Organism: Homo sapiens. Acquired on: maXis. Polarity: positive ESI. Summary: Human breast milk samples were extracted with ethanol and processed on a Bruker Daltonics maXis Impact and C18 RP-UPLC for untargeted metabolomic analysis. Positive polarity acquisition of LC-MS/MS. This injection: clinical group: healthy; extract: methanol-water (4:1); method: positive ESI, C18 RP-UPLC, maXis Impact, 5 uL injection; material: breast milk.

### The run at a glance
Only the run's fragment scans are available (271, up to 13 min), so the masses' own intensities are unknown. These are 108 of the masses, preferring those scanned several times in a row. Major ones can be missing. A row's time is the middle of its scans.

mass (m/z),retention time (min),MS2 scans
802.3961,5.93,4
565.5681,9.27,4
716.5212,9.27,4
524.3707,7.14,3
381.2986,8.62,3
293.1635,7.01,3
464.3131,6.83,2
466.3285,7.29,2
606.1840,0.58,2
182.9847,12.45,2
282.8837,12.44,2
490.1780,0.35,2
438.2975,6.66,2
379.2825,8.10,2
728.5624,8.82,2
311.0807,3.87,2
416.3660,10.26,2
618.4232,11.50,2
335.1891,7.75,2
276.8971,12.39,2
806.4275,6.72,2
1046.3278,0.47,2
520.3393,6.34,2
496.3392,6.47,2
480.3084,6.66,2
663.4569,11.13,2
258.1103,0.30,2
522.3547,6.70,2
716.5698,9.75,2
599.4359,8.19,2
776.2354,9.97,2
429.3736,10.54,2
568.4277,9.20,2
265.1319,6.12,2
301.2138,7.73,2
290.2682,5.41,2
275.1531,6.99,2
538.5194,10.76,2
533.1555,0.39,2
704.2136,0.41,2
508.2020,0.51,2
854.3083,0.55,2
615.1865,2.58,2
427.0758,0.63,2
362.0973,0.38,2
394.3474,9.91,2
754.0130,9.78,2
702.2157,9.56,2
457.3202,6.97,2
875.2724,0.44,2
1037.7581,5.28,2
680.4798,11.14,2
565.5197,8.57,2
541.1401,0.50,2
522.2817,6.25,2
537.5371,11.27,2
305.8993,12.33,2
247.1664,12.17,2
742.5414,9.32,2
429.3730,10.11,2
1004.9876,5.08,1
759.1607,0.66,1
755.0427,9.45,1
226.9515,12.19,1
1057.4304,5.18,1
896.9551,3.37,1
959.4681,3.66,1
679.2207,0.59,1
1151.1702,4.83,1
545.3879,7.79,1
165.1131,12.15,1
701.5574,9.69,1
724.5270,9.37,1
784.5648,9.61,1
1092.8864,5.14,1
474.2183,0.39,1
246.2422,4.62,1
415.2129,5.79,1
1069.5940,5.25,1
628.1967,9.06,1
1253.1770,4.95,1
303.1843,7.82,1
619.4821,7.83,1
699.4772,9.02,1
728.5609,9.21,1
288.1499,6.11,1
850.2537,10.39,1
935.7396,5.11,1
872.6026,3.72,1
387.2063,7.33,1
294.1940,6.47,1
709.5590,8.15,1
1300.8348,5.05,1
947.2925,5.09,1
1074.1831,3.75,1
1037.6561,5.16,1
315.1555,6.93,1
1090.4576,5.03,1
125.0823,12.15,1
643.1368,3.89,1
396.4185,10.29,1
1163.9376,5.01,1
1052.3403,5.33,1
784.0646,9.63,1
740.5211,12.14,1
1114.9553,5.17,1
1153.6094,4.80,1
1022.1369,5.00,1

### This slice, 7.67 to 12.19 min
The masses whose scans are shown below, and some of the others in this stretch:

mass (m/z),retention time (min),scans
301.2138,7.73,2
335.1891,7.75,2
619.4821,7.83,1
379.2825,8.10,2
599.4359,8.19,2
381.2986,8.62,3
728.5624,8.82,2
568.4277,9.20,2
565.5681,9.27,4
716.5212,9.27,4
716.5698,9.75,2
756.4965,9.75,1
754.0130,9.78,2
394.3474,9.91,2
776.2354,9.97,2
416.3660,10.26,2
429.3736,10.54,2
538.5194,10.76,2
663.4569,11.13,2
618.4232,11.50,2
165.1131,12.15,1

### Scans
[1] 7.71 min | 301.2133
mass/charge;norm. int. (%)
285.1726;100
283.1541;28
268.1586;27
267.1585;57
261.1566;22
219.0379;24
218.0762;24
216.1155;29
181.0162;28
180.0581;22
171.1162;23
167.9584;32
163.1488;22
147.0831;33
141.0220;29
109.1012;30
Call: Tentative composition C18H30NaO2+. This scan alone may not settle the call. Some main peaks are unassigned, so the spectrum may be mixed.

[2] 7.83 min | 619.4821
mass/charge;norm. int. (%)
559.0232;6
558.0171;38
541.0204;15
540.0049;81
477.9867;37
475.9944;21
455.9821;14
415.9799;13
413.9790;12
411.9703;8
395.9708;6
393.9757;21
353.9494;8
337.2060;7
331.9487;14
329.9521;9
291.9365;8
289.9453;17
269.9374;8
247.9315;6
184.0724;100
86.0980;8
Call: Lipid: SM 28:1;O2 (C33H67N2O6P, [M+H]+).
Peak assignments: 184.0724: C5H15NO4P+

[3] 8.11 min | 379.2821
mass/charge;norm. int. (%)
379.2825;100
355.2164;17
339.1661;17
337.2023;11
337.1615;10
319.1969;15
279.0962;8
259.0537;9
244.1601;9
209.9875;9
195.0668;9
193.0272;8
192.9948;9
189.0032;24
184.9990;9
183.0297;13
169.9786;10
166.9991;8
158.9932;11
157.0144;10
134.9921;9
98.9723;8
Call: Tentative composition C21H40NaO4+. Another ion of the same compound would help confirm this. Some main peaks are unassigned, so the spectrum may be mixed.

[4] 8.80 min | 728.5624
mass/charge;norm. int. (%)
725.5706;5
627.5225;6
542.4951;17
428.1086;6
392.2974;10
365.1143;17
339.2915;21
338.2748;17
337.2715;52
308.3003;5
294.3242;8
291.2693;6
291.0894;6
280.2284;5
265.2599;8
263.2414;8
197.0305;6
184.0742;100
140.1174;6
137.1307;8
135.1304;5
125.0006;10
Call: The ion is C41H79NO7P+. This scan alone may not settle the call.

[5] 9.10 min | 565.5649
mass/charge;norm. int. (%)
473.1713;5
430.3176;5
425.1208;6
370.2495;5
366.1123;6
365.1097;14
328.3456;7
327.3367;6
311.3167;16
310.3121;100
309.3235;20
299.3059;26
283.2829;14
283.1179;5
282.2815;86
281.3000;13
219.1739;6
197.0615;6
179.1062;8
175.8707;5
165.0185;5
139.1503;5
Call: The ion is C36H73N2O2+. This scan alone may not settle the call.

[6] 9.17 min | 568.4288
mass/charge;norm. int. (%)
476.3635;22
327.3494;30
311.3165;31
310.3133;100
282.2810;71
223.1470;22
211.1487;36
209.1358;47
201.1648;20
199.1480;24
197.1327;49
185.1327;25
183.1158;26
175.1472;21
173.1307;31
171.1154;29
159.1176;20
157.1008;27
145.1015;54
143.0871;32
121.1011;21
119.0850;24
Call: Fragments with one fitting formula: 157.1008 C12H13+, 145.1015 C11H13+, 121.1011 C9H13+, 119.0850 C9H11+.

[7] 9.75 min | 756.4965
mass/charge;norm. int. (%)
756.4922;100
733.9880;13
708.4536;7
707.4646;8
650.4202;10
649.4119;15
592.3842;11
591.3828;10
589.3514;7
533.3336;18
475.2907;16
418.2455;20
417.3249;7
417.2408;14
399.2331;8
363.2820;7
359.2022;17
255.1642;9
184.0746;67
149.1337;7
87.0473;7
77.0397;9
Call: Tentative composition C44H71NO7P+. Estimated probability 0.59.
Peak assignments: 399.2331: C28H31O2+; 417.3249: C26H43NO3+•; 589.3514: C33H52NO6P+•; 650.4202: C36H61NO7P+ loss of C8H10; 707.4646: C43H66NO5P+•; 708.4536: C43H65O6P+•; 756.4922: C44H71NO7P+ (precursor)

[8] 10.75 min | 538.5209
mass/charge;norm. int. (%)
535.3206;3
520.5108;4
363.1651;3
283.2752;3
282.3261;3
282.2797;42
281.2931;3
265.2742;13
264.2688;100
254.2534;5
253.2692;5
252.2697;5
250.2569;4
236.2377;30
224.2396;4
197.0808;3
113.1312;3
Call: ceramide; Cer 34:1;O2; C34H67NO3; [M+H]+.
Peak assignments: 236.2377: C16H30N+; 264.2688: C18H34N+; 282.2797: C18H36NO+

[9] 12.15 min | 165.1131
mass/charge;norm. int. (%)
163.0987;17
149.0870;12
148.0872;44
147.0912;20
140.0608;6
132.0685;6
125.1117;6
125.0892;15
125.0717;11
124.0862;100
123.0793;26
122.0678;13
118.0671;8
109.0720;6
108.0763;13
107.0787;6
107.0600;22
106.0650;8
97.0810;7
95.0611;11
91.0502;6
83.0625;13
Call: The ion is C8H13N4+. Estimated probability 0.91.
Peak assignments: 95.0611: C5H7N2+ loss of C3H6N2; 106.0650: C7H8N+ loss of CH5N3; 107.0600: C6H7N2+ loss of C2H6N2; 123.0793: C6H9N3+•; 124.0862: C6H10N3+ loss of C2H3N; 148.0872: C8H10N3+ loss of NH3

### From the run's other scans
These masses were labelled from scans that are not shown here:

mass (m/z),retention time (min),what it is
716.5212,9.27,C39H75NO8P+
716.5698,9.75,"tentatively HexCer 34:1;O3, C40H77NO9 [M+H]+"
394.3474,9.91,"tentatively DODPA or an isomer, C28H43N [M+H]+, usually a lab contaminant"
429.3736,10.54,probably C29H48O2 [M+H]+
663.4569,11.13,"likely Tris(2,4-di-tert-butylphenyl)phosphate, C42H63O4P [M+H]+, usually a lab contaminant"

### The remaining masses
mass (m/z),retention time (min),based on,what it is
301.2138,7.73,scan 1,tentatively C18H30NaO2+ (the spectrum may be mixed)
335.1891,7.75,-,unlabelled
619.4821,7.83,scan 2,"SM 28:1;O2, C33H67N2O6P [M+H]+"
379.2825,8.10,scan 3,tentatively C21H40NaO4+ (the spectrum may be mixed)
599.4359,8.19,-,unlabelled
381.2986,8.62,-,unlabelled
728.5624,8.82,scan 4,probably C41H79NO7P+
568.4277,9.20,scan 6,unlabelled
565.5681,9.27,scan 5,probably C36H73N2O2+
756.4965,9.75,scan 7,tentatively C44H71NO7P+
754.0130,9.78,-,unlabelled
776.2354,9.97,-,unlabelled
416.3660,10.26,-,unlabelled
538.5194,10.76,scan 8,"Cer 34:1;O2, C34H67NO3 [M+H]+"
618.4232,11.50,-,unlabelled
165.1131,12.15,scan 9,C8H13N4+